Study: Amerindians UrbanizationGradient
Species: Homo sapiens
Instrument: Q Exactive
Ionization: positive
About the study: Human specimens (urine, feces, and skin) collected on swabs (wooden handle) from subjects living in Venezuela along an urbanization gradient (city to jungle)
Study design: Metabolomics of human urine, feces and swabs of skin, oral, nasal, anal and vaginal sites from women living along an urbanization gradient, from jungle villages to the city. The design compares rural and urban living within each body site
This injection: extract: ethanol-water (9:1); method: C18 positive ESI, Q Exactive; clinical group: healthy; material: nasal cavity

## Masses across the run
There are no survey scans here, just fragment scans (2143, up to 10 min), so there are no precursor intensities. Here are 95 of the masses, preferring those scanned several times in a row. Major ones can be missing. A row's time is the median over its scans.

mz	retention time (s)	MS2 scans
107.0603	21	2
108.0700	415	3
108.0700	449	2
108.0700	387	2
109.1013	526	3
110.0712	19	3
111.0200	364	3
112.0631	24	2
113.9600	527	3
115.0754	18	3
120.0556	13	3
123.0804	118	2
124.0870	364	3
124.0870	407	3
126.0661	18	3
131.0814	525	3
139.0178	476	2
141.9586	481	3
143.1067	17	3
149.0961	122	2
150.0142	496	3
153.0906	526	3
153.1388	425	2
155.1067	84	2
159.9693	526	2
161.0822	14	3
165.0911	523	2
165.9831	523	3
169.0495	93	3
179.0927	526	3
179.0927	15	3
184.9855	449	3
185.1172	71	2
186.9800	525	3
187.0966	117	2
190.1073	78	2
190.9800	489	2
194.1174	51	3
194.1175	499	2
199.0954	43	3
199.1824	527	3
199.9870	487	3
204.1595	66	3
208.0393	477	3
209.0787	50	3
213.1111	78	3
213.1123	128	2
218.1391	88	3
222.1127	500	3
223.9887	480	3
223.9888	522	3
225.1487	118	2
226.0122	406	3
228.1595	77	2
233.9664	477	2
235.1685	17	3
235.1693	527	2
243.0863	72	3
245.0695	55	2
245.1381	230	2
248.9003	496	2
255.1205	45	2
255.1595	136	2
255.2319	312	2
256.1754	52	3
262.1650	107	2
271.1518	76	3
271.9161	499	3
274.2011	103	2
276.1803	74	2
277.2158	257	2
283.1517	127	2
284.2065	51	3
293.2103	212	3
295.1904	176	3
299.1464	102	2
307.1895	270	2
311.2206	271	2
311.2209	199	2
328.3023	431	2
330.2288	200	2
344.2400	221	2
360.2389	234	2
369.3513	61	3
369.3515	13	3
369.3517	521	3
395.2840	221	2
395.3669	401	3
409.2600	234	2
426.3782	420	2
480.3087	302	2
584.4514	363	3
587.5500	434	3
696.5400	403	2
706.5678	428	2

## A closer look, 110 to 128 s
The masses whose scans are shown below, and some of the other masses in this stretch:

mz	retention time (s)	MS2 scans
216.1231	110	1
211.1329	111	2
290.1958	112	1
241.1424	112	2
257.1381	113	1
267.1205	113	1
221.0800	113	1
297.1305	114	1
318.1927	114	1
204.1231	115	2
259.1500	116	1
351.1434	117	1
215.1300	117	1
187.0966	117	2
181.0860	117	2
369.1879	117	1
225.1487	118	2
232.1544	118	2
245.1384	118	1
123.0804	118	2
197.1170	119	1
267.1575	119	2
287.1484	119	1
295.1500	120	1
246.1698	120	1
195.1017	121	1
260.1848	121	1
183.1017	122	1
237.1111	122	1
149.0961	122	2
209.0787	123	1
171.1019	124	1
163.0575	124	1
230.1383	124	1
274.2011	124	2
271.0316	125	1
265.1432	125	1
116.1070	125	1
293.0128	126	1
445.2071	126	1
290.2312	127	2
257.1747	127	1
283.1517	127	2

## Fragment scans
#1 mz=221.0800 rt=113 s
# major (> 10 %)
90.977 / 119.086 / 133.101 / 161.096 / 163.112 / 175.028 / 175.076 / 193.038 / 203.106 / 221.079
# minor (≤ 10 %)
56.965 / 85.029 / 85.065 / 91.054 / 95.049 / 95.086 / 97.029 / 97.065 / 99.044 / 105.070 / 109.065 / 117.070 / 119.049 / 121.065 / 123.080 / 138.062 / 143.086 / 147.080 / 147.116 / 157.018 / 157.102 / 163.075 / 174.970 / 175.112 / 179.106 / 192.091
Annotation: Tentative composition C10H14NaO4+. Another ion of the same compound would help confirm this.

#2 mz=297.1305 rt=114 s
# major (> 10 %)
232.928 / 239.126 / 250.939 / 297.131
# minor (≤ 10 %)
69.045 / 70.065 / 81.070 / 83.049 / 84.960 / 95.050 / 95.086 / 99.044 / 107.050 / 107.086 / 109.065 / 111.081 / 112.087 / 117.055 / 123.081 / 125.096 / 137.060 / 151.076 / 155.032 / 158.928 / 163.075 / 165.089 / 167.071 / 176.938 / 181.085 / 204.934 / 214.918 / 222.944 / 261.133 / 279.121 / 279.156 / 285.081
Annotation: Losses from the precursor: H2O to 279.121, C5H8O4 to 165.089. Low-mass fragments fit 117.055 C5H9O3+, 111.081 C7H11O+, 109.065 C7H9O+, 107.086 C8H11+, 107.050 C7H7O+, 99.044 C5H7O2+, 95.086 C7H11+, 95.050 C6H7O+, 83.049 C5H7O+, 81.070 C6H9+, 70.065 C4H8N+, 69.045 C3H5N2+. Commonly read as 70.065 (proline immonium), though other structures fit. Formula: undetermined. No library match.

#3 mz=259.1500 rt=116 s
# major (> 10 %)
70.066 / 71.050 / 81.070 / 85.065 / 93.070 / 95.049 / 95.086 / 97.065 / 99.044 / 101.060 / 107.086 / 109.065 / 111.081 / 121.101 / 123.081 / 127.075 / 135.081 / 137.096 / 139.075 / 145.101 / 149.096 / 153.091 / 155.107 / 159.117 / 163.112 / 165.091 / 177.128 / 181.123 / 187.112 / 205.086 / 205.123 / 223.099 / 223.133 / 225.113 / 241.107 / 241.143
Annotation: Low-mass fragments fit 159.117 C12H15+, 145.101 C11H13+, 107.086 C8H11+, 95.086 C7H11+, 93.070 C7H9+, 81.070 C6H9+. Formula: undetermined. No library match.

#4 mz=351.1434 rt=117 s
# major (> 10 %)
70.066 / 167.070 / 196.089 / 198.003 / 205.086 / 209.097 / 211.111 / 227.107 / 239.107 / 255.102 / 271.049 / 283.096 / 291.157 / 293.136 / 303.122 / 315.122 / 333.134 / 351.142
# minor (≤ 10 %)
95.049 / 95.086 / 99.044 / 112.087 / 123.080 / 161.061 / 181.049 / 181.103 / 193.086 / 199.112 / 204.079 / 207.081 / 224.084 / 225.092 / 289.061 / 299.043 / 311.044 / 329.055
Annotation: Losses from the precursor: H2O to 333.134, 2 H2O to 315.122, C6H10O4 to 205.086. Low-mass fragments fit 95.086 C7H11+, 95.049 C6H7O+, 70.066 C4H8N+. Commonly read as 70.066 (proline immonium), though other structures fit. Formula: undetermined. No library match.

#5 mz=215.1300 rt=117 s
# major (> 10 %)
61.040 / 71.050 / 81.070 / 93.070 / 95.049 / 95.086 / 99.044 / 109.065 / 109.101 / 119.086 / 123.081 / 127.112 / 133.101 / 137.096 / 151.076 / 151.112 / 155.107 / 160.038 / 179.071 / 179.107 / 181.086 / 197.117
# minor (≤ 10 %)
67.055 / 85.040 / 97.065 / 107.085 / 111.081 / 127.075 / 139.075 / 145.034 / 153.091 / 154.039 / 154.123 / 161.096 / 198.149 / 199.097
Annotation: Low-mass fragments fit 137.096 C9H13O+, 111.081 C7H11O+, 109.101 C8H13+, 107.085 C8H11+, 95.086 C7H11+, 93.070 C7H9+, 81.070 C6H9+, 71.050 C4H7O+, 67.055 C5H7+. Formula: undetermined. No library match.

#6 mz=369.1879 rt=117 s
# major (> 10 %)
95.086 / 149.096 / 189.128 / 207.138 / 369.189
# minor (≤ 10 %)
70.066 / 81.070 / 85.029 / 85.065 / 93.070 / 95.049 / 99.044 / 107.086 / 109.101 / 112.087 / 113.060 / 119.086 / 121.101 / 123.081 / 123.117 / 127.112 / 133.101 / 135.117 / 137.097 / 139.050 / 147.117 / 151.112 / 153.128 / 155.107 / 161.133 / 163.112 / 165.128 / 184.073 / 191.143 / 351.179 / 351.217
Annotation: Losses from the precursor: H2O to 351.179. Low-mass fragments fit 165.128 C11H17O+, 161.133 C12H17+, 155.107 C9H15O2+, 153.128 C10H17O+, 147.117 C11H15+, 139.050 C6H7N2O2+, 137.097 C9H13O+, 135.117 C10H15+, 123.117 C9H15+, 119.086 C9H11+, 113.060 C6H9O2+, 109.101 C8H13+, 107.086 C8H11+, 95.086 C7H11+, 93.070 C7H9+, 85.029 C4H5O2+, 81.070 C6H9+, 70.066 C4H8N+. Commonly read as 70.066 (proline immonium), though other structures fit. Candidate ion formulas, none certain: C15H25N6O5+ 0.38; C14H29N2O9+ 0.17. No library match.

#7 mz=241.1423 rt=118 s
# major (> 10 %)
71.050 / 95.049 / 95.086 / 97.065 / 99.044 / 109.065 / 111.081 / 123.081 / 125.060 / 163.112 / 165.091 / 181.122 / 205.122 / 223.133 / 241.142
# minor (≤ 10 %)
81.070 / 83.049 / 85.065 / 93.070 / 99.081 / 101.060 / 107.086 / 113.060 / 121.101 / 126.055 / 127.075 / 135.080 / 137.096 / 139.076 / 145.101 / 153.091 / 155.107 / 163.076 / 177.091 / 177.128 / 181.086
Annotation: Losses from the precursor: 2 H2O to 205.122, C2H4O2 to 181.122, C6H10O4 to 95.086. Candidate ion formulas, none certain: C13H21O4+ 0.90. The first would be C13H20O4 as [M+H]+. Under C13H21O4+: peaks explained: 223.133 C13H19O3+, 205.122 C13H17O2+, 181.122 C11H17O2+, 181.086 C10H13O3+, 177.128 C12H17O+, 177.091 C11H13O2+, 165.091 C10H13O2+, 163.112 C11H15O+, 163.076 C10H11O2+, 155.107 C9H15O2+, 153.091 C9H13O2+, 145.101 C11H13+, 139.076 C8H11O2+, 137.096 C9H13O+, 135.080 C9H11O+, 127.075 C7H11O2+, 125.060 C7H9O2+, 113.060 C6H9O2+, 111.081 C7H11O+, 109.065 C7H9O+, 107.086 C8H11+, 101.060 C5H9O2+, 99.081 C6H11O+, 99.044 C5H7O2+, 97.065 C6H9O+, 95.086 C7H11+, 95.049 C6H7O+, 93.070 C7H9+, 85.065 C5H9O+, 83.049 C5H7O+, 81.070 C6H9+, 71.050 C4H7O+. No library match.

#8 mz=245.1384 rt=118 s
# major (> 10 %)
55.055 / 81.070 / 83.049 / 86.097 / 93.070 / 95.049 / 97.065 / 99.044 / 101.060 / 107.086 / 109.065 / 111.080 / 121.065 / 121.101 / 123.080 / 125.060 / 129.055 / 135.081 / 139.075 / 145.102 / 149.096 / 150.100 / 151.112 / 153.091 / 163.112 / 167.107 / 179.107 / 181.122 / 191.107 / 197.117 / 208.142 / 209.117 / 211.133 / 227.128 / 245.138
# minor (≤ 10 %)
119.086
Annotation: Losses from the precursor: H2O to 227.128, 2 H2O to 209.117, 3 H2O to 191.107, CH2O2 + H2O to 181.122. Low-mass fragments fit 129.055 C6H9O3+, 107.086 C8H11+, 97.065 C6H9O+, 93.070 C7H9+, 86.097 C5H12N+, 83.049 C5H7O+, 81.070 C6H9+, 55.055 C4H7+. Commonly read as 86.097 (leucine or isoleucine immonium), though other structures fit. Formula: undetermined. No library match.

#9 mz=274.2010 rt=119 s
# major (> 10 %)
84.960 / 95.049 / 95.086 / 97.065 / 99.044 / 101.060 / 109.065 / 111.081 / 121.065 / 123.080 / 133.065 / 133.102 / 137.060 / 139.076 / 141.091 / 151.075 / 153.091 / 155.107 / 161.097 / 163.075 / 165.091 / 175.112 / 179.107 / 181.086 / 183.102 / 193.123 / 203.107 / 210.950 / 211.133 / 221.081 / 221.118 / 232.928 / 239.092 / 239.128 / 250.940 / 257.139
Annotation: The ion is C14H28NO4+. A better scan would help confirm this. Estimated probability 0.95.
Peaks:
  211.133 C12H19O3+
  193.123 C12H17O2+
  179.107 C11H15O2+
  175.112 C12H15O+
  161.097 C11H13O+
  155.107 C9H15O2+
  141.091 C8H13O2+
  139.076 C8H11O2+
  137.060 C8H9O2+
  133.065 C9H9O+
  121.065 C8H9O+
  111.081 C7H11O+
  109.065 C7H9O+
  101.060 C5H9O2+
  99.044 C5H7O2+
  97.065 C6H9O+
  95.086 C7H11+
  95.049 C6H7O+

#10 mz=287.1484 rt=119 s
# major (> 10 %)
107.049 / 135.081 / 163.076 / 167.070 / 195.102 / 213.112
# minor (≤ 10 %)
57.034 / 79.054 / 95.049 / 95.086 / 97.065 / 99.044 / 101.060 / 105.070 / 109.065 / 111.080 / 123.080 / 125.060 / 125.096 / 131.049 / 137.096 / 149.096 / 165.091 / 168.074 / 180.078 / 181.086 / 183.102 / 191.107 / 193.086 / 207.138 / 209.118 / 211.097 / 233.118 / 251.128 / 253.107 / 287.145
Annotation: Likely formula C14H22O6 ([M+H]+, ion C14H23O6+). Estimated probability 0.85.
Possible structures for C14H22O6 [M+H]+ (probability):
  COc1cc(CCCO)cc(OC)c1OC(CO)CO (14%)
  none of these (86%)
Peaks:
  213.112 C11H17O4+ (loss of C3H6O2)
  211.097 C11H15O4+ (loss of C3H8O2)
  195.102 C11H15O3+ (loss of C3H8O3)
  193.086 C11H13O3+
  183.102 C10H15O3+
  167.070 C9H11O3+
  135.081 C9H11O+
  107.049 C7H7O+
  95.049 C6H7O+

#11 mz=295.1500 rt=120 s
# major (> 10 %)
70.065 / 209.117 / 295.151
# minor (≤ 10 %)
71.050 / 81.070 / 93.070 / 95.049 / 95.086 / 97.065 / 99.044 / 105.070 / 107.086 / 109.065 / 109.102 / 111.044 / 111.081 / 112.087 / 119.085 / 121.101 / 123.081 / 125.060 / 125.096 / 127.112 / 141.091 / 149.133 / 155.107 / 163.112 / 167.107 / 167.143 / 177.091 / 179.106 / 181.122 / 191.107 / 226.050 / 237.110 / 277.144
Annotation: Low-mass fragments fit 149.133 C11H17+, 119.085 C9H11+, 112.087 C5H10N3+, 109.102 C8H13+, 109.065 C7H9O+, 107.086 C8H11+, 105.070 C8H9+, 95.086 C7H11+, 93.070 C7H9+, 81.070 C6H9+, 71.050 C4H7O+, 70.065 C4H8N+. Commonly read as 70.065 (proline immonium), though other structures fit. Formula: undetermined. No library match.

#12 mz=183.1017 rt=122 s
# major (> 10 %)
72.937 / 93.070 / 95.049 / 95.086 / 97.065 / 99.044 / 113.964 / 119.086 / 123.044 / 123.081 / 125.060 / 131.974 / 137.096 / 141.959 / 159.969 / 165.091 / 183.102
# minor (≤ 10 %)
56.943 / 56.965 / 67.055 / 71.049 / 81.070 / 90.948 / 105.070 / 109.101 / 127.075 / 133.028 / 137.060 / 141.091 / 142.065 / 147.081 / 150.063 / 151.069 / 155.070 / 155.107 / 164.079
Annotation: The ion is C10H15O3+. A better scan would help confirm this. Estimated probability 0.97.
Peaks:
  183.102 C10H15O3+ (precursor)
  165.091 C10H13O2+ (loss of H2O)
  155.107 C9H15O2+ (loss of CO)
  155.070 C8H11O3+ (loss of C2H4)
  147.081 C10H11O+ (loss of 2 H2O)
  137.096 C9H13O+ (loss of CH2O2)
  137.060 C8H9O2+ (loss of C2H6O)
  125.060 C7H9O2+ (loss of C3H6O)
  123.044 C7H7O2+ (loss of C3H8O)
  119.086 C9H11+ (loss of CH2O2 + H2O)
  109.101 C8H13+ (loss of C2H2O3)
  105.070 C8H9+ (loss of C2H6O3)
  99.044 C5H7O2+ (loss of C5H8O)
  97.065 C6H9O+ (loss of C4H6O2)
  95.086 C7H11+ (loss of C3H4O3)
  95.049 C6H7O+ (loss of C4H8O2)
  93.070 C7H9+ (loss of C3H6O3)
  81.070 C6H9+
  71.049 C4H7O+

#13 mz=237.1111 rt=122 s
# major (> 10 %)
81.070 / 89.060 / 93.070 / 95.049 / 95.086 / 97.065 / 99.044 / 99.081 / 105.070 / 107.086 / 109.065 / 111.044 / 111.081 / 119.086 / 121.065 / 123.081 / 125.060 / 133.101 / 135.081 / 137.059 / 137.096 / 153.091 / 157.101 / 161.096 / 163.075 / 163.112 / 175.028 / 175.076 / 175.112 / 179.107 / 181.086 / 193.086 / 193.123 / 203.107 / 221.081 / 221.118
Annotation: The ion is C13H17O4+. A better scan would help confirm this. Estimated probability 0.95.
Peaks:
  221.081 C12H13O4+ (loss of CH4)
  193.123 C12H17O2+ (loss of CO2)
  193.086 C11H13O3+ (loss of C2H4O)
  181.086 C10H13O3+ (loss of C3H4O)
  179.107 C11H15O2+ (loss of C2H2O2)
  175.112 C12H15O+ (loss of CH2O3)
  175.076 C11H11O2+ (loss of C2H6O2)
  163.112 C11H15O+ (loss of C2H2O3)
  163.075 C10H11O2+ (loss of C3H6O2)
  161.096 C11H13O+ (loss of C2H4O3)
  157.101 C12H13+ (loss of CH4O4)
  153.091 C9H13O2+ (loss of C4H4O2)
  137.096 C9H13O+
  137.059 C8H9O2+
  135.081 C9H11O+
  125.060 C7H9O2+
  121.065 C8H9O+
  119.086 C9H11+
  111.081 C7H11O+
  111.044 C6H7O2+
  109.065 C7H9O+
  107.086 C8H11+
  105.070 C8H9+
  99.081 C6H11O+
  99.044 C5H7O2+
  97.065 C6H9O+
  95.086 C7H11+
  95.049 C6H7O+
  93.070 C7H9+
  89.060 C4H9O2+
  81.070 C6H9+

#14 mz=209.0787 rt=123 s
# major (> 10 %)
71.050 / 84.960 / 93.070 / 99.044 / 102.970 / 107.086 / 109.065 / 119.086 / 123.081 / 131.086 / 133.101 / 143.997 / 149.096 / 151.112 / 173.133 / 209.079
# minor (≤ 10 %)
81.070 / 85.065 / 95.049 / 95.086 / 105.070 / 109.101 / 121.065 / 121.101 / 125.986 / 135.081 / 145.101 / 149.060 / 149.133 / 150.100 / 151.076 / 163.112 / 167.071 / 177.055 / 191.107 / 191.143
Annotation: Tentative composition C9H14NaO4+. Estimated probability 0.56.
Peaks:
  209.079 C9H14NaO4+ (precursor)
  167.071 C9H11O3+
  151.076 C9H11O2+
  149.060 C9H9O2+
  135.081 C9H11O+
  121.065 C8H9O+
  109.065 C7H9O+
  107.086 C8H11+
  105.070 C8H9+
  99.044 C5H7O2+
  95.086 C7H11+
  95.049 C6H7O+
  93.070 C7H9+
  85.065 C5H9O+
  81.070 C6H9+
  71.050 C4H7O+

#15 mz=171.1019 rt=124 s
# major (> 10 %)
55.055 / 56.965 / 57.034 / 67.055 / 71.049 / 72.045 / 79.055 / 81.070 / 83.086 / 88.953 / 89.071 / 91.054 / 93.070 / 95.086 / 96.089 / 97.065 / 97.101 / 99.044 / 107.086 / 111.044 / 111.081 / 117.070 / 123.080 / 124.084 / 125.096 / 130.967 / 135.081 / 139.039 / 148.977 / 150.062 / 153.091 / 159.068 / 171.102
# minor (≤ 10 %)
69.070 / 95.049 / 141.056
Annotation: Likely formula C9H14O3 ([M+H]+, ion C9H15O3+). Estimated probability 0.79.
Peaks:
  171.102 C9H15O3+ (precursor)
  153.091 C9H13O2+ (loss of H2O)
  135.081 C9H11O+ (loss of 2 H2O)
  117.070 C9H9+ (loss of 3 H2O)
  111.081 C7H11O+ (loss of C2H4O2)
  111.044 C6H7O2+ (loss of C3H8O)
  107.086 C8H11+ (loss of CH2O2 + H2O)
  99.044 C5H7O2+ (loss of C4H8O)
  97.101 C7H13+ (loss of C2H2O3)
  97.065 C6H9O+ (loss of C3H6O2)
  95.086 C7H11+ (loss of C2H4O3)
  95.049 C6H7O+ (loss of C3H8O2)
  93.070 C7H9+ (loss of C2H6O3)
  91.054 C7H7+
  83.086 C6H11+ (loss of C3H4O3)
  81.070 C6H9+ (loss of C3H6O3)
  79.055 C6H7+ (loss of C3H8O3)
  71.049 C4H7O+
  69.070 C5H9+
  67.055 C5H7+
  57.034 C3H5O+
  55.055 C4H7+

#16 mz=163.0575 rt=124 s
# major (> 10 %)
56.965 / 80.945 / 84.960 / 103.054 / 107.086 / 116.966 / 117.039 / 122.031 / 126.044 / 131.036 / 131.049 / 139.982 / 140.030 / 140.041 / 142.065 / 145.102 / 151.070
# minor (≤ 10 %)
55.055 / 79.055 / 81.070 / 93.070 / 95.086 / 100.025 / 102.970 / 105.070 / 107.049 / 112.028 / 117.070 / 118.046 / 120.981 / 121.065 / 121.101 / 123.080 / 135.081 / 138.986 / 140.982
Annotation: Low-mass fragments fit 117.070 C9H9+, 105.070 C8H9+, 103.054 C8H7+, 79.055 C6H7+. Formula: undetermined. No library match.

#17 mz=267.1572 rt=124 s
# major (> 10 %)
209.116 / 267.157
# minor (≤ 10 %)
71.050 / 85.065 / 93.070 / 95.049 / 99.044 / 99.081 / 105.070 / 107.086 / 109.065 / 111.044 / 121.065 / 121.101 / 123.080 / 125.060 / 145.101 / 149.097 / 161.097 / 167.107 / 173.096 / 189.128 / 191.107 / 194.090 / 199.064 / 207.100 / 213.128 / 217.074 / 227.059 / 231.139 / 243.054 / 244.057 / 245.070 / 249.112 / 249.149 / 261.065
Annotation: Tentative composition C13H24NaO4+. The call may need more than this one scan. Estimated probability 0.63.
Peaks:
  267.157 C13H24NaO4+ (precursor)
  209.116 C10H18NaO3+ (loss of C3H6O)
  207.100 C10H16NaO3+ (loss of C3H8O)
  189.128 C13H17O+
  167.107 C10H15O2+
  161.097 C11H13O+
  149.097 C10H13O+
  145.101 C11H13+
  125.060 C7H9O2+
  121.065 C8H9O+
  111.044 C6H7O2+
  109.065 C7H9O+
  107.086 C8H11+
  105.070 C8H9+
  99.081 C6H11O+
  99.044 C5H7O2+
  95.049 C6H7O+
  93.070 C7H9+
  85.065 C5H9O+
  71.050 C4H7O+

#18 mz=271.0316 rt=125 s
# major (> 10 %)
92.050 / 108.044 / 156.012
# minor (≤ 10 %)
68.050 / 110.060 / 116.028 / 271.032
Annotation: [M+H]+ of sulfamethizole (C9H10N4O2S2); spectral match. O=S(=O)(Nc1nnc(C)s1)c1ccc(N)cc1.
Peaks:
  271.032 C9H11N4O2S2+ (precursor)
  156.012 C6H6NO2S+
  116.028 C3H6N3S+
  110.060 C6H8NO+
  108.044 C6H6NO+
  92.050 C6H6N+

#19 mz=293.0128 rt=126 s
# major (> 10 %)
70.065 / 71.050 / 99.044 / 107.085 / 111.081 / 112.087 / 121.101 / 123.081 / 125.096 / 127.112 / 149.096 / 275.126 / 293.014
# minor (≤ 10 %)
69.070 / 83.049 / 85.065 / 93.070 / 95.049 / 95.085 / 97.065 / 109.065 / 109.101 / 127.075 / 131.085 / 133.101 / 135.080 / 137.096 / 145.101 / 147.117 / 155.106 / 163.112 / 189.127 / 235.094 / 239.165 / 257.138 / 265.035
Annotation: Comes out with scan 18, and together they fit one molecule, C9H10N4O2S2, as [M+H]+ there and [M+Na]+ here. So this ion is probably C9H10N4NaO2S2+.

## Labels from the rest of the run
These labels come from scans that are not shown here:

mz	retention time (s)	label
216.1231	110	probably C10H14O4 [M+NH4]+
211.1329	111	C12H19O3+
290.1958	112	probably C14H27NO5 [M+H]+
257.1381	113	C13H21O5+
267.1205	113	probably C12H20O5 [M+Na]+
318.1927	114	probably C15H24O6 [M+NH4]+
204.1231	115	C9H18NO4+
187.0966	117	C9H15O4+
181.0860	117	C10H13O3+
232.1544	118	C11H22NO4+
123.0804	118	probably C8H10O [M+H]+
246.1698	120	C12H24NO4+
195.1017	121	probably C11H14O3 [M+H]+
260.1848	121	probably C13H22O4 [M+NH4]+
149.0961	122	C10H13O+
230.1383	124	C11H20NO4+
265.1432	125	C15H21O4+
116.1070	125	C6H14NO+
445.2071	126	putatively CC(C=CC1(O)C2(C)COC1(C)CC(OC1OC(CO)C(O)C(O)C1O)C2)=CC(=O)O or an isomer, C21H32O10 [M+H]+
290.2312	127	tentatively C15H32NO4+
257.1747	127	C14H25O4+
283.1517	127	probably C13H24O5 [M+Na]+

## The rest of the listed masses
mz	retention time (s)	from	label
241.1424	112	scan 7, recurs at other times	unlabelled (perhaps background, or a peak's tail)
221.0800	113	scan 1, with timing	probably [M+Na]+ of the molecule that gives 216.1231 (C10H14O4)
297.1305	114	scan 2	unlabelled
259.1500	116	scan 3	unlabelled
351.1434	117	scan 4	unlabelled
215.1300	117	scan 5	unlabelled
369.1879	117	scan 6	unlabelled
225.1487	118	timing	probably [M+H-H2O]+ of the molecule that gives 260.1848 (C13H22O4)
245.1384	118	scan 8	unlabelled
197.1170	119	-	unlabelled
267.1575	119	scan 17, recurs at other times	tentatively C13H24NaO4+ (perhaps background, or a peak's tail)
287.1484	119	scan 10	probably C14H22O6 [M+H]+
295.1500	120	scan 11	unlabelled
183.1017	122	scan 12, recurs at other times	probably C10H15O3+ (perhaps background, or a peak's tail)
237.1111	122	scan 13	probably C13H17O4+
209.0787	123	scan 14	tentatively C9H14NaO4+
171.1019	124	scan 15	probably C9H14O3 [M+H]+
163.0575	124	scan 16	unlabelled
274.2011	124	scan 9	probably C14H28NO4+
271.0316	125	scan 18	putatively sulfamethizole, C9H10N4O2S2 [M+H]+, often an added standard
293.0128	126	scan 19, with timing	probably [M+Na]+ of the molecule that gives 271.0316 (putatively sulfamethizole), often an added standard

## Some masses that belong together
- At 110 s, 2 masses probably come from one molecule, C10H14O4: 216.1231 [M+NH4]+ and 221.0800 [M+Na]+.
- At 121 s, 2 masses probably come from one molecule, C13H22O4: 260.1848 [M+NH4]+ and 225.1487 [M+H-H2O]+.
- At 125 s, 2 masses probably come from one molecule, putatively sulfamethizole (C9H10N4O2S2), often an added standard: 271.0316 [M+H]+ and 293.0128 [M+Na]+.